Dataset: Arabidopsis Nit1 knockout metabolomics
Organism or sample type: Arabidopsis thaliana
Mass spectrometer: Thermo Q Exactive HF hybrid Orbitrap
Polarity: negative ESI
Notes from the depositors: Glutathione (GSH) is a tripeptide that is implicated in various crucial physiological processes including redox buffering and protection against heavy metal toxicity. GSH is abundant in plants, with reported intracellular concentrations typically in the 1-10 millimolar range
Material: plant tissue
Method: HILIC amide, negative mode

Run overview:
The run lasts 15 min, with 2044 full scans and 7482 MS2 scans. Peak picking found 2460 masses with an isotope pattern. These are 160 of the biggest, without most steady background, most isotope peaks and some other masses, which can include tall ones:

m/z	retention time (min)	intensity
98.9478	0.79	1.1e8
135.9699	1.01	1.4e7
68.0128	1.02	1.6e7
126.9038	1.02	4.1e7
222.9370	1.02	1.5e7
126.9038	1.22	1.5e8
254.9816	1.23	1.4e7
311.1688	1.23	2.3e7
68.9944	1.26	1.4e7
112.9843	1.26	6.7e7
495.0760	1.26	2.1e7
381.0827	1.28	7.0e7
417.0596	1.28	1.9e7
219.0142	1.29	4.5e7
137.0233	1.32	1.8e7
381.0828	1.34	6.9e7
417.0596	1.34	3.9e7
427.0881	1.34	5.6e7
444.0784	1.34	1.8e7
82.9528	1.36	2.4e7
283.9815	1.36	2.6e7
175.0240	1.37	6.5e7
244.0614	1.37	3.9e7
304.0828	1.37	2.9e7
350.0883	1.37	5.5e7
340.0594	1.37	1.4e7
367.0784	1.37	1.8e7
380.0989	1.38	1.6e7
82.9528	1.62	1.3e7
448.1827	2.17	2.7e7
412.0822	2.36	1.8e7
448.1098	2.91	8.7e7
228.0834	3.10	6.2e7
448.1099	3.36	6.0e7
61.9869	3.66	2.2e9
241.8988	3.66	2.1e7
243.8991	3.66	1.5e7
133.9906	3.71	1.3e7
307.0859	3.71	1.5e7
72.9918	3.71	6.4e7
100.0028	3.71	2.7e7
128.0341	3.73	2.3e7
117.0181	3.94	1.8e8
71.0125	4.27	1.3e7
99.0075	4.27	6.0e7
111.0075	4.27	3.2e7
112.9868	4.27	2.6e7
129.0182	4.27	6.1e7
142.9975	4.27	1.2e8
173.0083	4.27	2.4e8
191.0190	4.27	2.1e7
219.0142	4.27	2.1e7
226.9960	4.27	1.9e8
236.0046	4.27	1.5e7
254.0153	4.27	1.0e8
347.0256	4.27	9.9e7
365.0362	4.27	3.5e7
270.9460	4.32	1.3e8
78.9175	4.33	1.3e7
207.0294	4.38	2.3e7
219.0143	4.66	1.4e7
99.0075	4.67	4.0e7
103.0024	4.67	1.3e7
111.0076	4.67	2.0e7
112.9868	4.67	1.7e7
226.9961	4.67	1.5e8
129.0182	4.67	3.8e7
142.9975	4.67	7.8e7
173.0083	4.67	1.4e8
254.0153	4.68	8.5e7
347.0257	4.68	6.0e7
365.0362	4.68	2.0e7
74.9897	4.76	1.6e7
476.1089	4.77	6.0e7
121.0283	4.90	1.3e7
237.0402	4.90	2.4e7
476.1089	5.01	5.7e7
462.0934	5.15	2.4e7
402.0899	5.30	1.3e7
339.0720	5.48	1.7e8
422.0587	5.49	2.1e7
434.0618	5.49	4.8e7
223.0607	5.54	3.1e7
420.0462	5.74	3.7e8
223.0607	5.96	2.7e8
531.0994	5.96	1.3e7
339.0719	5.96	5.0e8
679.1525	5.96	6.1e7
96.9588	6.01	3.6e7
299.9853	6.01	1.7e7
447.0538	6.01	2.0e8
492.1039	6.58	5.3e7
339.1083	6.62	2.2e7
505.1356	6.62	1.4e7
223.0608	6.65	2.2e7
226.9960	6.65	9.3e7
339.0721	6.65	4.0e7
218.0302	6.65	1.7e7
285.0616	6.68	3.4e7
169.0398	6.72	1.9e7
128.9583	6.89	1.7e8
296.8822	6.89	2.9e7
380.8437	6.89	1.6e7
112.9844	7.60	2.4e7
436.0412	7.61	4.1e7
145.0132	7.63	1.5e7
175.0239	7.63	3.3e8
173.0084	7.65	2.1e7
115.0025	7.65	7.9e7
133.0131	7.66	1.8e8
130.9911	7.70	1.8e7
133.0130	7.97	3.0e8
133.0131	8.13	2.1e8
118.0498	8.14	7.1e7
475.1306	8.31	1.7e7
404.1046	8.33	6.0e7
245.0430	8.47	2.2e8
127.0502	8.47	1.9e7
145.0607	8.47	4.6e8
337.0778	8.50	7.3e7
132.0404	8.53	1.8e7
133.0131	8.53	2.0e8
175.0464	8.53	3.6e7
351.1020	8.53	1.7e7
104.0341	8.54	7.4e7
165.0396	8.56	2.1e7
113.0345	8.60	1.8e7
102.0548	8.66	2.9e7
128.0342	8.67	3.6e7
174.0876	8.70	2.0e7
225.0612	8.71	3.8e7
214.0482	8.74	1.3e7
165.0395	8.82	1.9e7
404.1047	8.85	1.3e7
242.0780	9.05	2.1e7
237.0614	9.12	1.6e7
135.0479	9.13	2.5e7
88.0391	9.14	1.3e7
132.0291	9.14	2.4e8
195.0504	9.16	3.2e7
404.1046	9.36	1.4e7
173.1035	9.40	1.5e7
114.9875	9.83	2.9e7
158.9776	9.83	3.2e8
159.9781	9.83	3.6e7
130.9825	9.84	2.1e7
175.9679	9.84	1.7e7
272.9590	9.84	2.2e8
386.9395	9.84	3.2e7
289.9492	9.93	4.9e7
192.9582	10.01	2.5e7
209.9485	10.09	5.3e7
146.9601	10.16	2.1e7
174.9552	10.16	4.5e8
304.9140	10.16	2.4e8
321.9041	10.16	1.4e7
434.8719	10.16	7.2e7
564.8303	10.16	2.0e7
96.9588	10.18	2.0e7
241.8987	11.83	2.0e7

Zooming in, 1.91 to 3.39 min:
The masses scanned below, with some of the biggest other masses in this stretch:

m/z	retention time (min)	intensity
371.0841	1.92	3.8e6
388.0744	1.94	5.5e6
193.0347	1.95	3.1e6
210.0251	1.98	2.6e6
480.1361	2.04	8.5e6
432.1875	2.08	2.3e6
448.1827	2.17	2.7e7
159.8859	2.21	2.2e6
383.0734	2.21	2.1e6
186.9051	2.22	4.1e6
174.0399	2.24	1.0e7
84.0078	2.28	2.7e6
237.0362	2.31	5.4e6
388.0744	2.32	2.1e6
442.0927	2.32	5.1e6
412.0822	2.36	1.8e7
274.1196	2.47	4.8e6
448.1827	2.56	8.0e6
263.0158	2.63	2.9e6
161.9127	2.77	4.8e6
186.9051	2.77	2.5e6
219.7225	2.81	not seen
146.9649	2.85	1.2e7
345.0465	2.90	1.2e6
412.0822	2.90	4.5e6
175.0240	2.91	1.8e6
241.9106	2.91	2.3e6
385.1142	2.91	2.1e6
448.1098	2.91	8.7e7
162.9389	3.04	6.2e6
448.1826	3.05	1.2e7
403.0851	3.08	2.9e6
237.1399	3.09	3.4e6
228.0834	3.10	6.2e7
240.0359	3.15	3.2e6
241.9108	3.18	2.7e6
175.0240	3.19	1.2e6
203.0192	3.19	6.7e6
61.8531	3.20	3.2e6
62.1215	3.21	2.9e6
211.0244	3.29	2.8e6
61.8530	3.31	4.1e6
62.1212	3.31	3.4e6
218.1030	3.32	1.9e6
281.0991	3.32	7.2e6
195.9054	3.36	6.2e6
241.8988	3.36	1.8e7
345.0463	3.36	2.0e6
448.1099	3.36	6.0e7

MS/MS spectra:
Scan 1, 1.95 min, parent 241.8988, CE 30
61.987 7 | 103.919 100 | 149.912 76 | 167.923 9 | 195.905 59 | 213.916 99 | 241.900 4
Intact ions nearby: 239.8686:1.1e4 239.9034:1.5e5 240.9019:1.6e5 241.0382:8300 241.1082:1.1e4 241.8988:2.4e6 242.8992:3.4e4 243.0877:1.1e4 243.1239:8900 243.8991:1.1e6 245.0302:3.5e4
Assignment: Likely inorganic or metal-containing ion. Estimated probability 0.80.

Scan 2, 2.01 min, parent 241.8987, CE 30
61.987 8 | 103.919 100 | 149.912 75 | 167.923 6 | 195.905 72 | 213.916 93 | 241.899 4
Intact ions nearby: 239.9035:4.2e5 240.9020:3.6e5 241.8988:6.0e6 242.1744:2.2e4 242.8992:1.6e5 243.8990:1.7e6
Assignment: Likely inorganic or metal-containing ion. Estimated probability 0.80.

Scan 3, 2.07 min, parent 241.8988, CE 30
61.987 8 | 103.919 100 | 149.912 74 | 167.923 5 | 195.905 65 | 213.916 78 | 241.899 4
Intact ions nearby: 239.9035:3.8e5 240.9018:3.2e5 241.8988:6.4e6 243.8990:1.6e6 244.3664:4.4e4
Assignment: Likely inorganic or metal-containing ion. Estimated probability 0.80.

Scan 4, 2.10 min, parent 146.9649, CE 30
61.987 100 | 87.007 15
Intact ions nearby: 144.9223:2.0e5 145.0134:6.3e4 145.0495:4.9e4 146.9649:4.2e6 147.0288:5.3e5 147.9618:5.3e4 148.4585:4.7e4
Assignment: Likely inorganic or metal-containing ion. Estimated probability 0.65.

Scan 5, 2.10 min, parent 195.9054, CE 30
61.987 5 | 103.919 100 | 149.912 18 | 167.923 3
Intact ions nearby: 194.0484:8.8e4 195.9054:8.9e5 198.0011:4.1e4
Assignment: Likely inorganic or metal-containing ion. Estimated probability 0.80.

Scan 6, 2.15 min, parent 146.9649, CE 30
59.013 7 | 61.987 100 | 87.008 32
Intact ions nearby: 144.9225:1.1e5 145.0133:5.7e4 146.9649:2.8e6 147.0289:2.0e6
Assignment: No confident match or formula.

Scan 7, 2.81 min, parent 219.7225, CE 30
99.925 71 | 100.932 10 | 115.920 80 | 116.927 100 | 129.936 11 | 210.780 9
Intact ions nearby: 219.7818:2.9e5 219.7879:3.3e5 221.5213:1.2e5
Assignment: Likely inorganic or metal-containing ion. Estimated probability 0.65.

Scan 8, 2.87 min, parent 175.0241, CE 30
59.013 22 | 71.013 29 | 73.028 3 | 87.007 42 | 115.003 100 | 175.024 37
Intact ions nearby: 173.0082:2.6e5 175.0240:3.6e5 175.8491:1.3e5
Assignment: Neutral formula C6H8O6 ([M-H]-); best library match Ascorbic acid, SMILES OC1=C(O)C(C(O)CO)OC1=O. Could also be OCC(O)c1oc(O)c(O)c1O.
Peaks: 59.013 C2H3O2- | 71.013 C3H3O2- | 73.028 C3H5O2- | 87.007 C3H3O3- loss of C3H4O3 | 115.003 C4H3O4- loss of C2H4O2 | 175.024 C6H7O6- precursor

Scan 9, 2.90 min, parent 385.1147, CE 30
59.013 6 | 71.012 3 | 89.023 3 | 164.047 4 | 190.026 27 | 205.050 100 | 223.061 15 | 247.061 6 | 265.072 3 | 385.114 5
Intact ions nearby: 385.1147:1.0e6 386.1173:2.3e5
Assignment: Likely formula C17H22O10 ([M-H]-, ion C17H21O10-). Estimated probability 1.00. Class: Cinnamic acids and derivatives.
Possible structures for C17H22O10 [M-H]- (probability): 0.22 Sinapoylhexoside, COc1cc(C=CC(=O)OC2OC(CO)C(O)C(O)C2O)cc(OC)c1O | 0.12 COc1cc(C=CC(=O)OC2C(O)OC(CO)C(O)C2O)cc(OC)c1O (in silico) | 0.04 COc1cc(C=CC(=O)OC2C(O)C(O)OC(CO)C2O)cc(OC)c1O | 0.03 COc1cc(C=CC(=O)OCC2OC(O)C(O)C(O)C2O)cc(OC)c1O | 0.59 other
Peaks: 59.013 C2H3O2- | 190.026 C10H6O4-• | 205.050 C11H9O4- | 385.114 C17H21O10- precursor

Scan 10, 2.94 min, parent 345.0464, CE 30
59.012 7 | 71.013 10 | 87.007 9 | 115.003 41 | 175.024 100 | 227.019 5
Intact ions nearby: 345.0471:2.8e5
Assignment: Candidate ion formulas, none certain: C13H13O11-, score 0.85. Top candidate: [M-H]- of C13H14O11. If C13H13O11-: assigned ions: 227.019 C9H7O7-, 175.024 C6H7O6-, 115.003 C4H3O4-, 87.007 C3H3O3-, 71.013 C3H3O2-, 59.012 C2H3O2-.

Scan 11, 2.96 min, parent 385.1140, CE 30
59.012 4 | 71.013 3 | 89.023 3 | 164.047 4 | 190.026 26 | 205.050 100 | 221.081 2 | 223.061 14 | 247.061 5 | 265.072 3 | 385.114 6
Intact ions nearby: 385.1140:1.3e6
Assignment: Likely formula C17H22O10 ([M-H]-, ion C17H21O10-). Estimated probability 1.00. Class: Cinnamic acids and derivatives.
Possible structures for C17H22O10 [M-H]- (probability): 0.22 Sinapoylhexoside, COc1cc(C=CC(=O)OC2OC(CO)C(O)C(O)C2O)cc(OC)c1O | 0.12 COc1cc(C=CC(=O)OC2C(O)OC(CO)C(O)C2O)cc(OC)c1O (in silico) | 0.04 COc1cc(C=CC(=O)OC2C(O)C(O)OC(CO)C2O)cc(OC)c1O | 0.03 COc1cc(C=CC(=O)OCC2OC(O)C(O)C(O)C2O)cc(OC)c1O | 0.59 other
Peaks: 59.012 C2H3O2- | 190.026 C10H6O4-• | 205.050 C11H9O4- | 385.114 C17H21O10- precursor

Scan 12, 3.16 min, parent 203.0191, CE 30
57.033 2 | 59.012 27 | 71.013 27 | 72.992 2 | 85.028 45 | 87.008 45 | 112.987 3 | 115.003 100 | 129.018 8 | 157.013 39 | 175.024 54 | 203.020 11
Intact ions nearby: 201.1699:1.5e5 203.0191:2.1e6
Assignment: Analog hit: Ascorbic acid | O=C1OC(C(O)CO)C(O)=C1O | [M-H]- | delta +27.9949 | +CO. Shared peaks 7, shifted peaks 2. Ion C7H7O7-, neutral C7H8O7. Treat the relationship as a lead only.
Peaks: 59.012 C2H3O2- | 71.013 C3H3O2- | 85.028 C4H5O2- | 87.008 C3H3O3- | 115.003 C4H3O4- loss of C3H4O3 | 129.018 C5H5O4- loss of C2H2O3 | 157.013 C6H5O5- loss of CH2O2 | 203.020 C7H7O7- precursor

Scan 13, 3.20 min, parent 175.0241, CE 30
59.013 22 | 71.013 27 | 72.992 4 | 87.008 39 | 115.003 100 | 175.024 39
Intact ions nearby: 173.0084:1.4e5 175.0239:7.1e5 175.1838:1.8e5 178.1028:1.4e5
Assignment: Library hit: Ascorbic acid; C6H8O6; [M-H]-; O=C1OC(C(O)CO)C(O)=C1O. The spectrum does not separate it from OCC(O)c1oc(O)c(O)c1O.
Peaks: 59.013 C2H3O2- | 71.013 C3H3O2- | 72.992 C2HO3- | 87.008 C3H3O3- loss of C3H4O3 | 115.003 C4H3O4- loss of C2H4O2 | 175.024 C6H7O6- precursor

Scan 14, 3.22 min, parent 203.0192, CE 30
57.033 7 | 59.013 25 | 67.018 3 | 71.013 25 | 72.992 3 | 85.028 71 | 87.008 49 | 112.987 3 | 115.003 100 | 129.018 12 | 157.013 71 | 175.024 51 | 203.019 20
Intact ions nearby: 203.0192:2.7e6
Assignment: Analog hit: Ascorbic acid | O=C1OC(C(O)CO)C(O)=C1O | [M-H]- | delta +27.9949 | +CO. 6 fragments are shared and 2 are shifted. Likely C7H8O7, observed as [M-H]-. The scaffold is a hypothesis.
Peaks: 59.013 C2H3O2- | 71.013 C3H3O2- | 85.028 C4H5O2- | 87.008 C3H3O3- | 115.003 C4H3O4- loss of C3H4O3 | 129.018 C5H5O4- loss of C2H2O3 | 157.013 C6H5O5- loss of CH2O2 | 203.019 C7H7O7- precursor

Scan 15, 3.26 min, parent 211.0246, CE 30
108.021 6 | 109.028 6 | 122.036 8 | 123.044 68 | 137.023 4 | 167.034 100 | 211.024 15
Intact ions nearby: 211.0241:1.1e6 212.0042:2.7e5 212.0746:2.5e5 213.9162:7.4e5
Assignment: Likely formula C9H8O6 ([M-H]-, ion C9H7O6-). Estimated probability 0.98. Class: Benzene and substituted derivatives.
Possible structures for C9H8O6 [M-H]- (probability): 0.35 4-(carboxymethyl)-2,5-dihydroxybenzoic acid, O=C(O)Cc1cc(O)c(C(=O)O)cc1O | 0.06 O=C(O)C(C(=O)O)c1ccc(O)c(O)c1 (in silico) | 0.05 2-(carboxymethyl)-4,5-dihydroxybenzoic acid, O=C(O)Cc1cc(O)c(O)cc1C(=O)O | 0.54 other
Peaks: 109.028 C6H5O2- | 123.044 C7H7O2- loss of C2O4 | 167.034 C8H7O4- loss of CO2 | 211.024 C9H7O6- precursor

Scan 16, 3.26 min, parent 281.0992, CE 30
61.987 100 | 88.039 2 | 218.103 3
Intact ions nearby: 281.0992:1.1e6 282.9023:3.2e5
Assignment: Composition C9H17N2O8-; not identified further. Estimated probability 0.96.

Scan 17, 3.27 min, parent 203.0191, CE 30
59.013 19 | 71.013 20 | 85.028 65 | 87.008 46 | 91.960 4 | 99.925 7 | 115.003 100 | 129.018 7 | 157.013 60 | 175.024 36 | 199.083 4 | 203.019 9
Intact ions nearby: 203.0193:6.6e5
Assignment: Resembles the [M-H]- spectrum of Ascorbic acid (O=C1OC(C(O)CO)C(O)=C1O, m/z 175.0248); the precursor differs by +CO. (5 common, 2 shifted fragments) That gives C7H8O7 ([M-H]-). Treat the relationship as a lead only.
Peaks: 59.013 C2H3O2- | 71.013 C3H3O2- | 85.028 C4H5O2- | 87.008 C3H3O3- | 115.003 C4H3O4- loss of C3H4O3 | 129.018 C5H5O4- loss of C2H2O3 | 157.013 C6H5O5- loss of CH2O2 | 203.019 C7H7O7- precursor

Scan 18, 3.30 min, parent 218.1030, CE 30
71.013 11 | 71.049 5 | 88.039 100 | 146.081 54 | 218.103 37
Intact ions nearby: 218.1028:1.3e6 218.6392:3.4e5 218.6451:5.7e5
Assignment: pantothenic acid, C9H17NO5, [M-H]-, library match (level 2). SMILES CC(C)(CO)C(O)C(=O)NCCC(=O)O. Belongs to Organic oxygen compounds > Organooxygen compounds.
Peaks: 71.013 C3H3O2- | 71.049 C4H7O- | 88.039 C3H6NO2- | 146.081 C6H12NO3- loss of C3H4O2 | 218.103 C9H16NO5- precursor

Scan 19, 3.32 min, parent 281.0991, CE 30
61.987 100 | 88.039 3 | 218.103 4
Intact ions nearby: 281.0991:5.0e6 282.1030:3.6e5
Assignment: Elutes with scan 18, and the two masses fit one molecule, C9H17NO5, as [M-H]- there and [M+NO3]- here. That would make the ion C9H17N2O8-.

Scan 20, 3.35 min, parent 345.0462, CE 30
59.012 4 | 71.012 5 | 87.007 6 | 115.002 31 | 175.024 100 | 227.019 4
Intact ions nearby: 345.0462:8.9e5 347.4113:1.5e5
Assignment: Candidate ion formulas, none certain: C13H13O11-, score 0.81. Top candidate: [M-H]- of C13H14O11. If C13H13O11-: peaks explained: 227.019 C9H7O7-, 175.024 C6H7O6-, 115.002 C4H3O4-, 87.007 C3H3O3-, 71.012 C3H3O2-.

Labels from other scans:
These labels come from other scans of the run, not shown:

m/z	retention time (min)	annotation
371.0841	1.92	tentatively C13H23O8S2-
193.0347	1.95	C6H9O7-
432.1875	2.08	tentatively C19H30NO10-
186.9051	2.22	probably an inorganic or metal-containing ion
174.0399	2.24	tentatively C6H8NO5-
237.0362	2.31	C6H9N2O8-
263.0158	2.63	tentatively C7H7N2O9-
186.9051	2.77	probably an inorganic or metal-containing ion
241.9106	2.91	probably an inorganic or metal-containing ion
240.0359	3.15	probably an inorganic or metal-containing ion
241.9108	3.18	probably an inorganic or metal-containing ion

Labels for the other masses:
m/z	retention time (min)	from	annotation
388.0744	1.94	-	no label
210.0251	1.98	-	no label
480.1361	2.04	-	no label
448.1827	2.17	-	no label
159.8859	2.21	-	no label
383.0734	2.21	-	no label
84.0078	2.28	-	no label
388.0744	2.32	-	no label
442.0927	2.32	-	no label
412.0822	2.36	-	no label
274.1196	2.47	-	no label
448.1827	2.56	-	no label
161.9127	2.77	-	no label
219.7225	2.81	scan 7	probably an inorganic or metal-containing ion (not in the survey scan, so doubtful)
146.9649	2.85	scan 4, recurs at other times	probably an inorganic or metal-containing ion (perhaps background, or a peak's tail)
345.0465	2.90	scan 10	no label
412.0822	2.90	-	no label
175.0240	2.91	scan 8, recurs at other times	putatively Ascorbic acid or an isomer, C6H8O6 [M-H]- (perhaps background, or a peak's tail)
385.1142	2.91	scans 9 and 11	probably C17H22O10 [M-H]-
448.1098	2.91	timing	probably [M+NO3]- of the molecule that gives 385.1142 (C17H22O10)
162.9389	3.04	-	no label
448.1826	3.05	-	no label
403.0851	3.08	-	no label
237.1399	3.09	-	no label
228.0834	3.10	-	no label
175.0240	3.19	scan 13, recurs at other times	putatively Ascorbic acid or an isomer, C6H8O6 [M-H]- (perhaps background, or a peak's tail)
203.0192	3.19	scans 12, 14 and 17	probably C7H8O7 [M-H]-
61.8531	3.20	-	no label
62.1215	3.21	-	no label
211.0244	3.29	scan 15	probably C9H8O6 [M-H]-
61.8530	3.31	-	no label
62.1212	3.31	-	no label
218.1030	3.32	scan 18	putatively pantothenic acid, C9H17NO5 [M-H]-
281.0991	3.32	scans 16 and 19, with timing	probably [M+NO3]- of the molecule that gives 218.1030 (putatively pantothenic acid)
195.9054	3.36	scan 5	probably an inorganic or metal-containing ion
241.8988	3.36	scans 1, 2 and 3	probably an inorganic or metal-containing ion
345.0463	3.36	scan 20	no label
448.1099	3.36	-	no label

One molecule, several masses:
- At 2.91 min, 2 masses probably come from one molecule, C17H22O10: 385.1142 [M-H]- and 448.1098 [M+NO3]-.
- At 3.32 min, 2 masses probably come from one molecule, putatively pantothenic acid (C9H17NO5): 218.1030 [M-H]- and 281.0991 [M+NO3]-.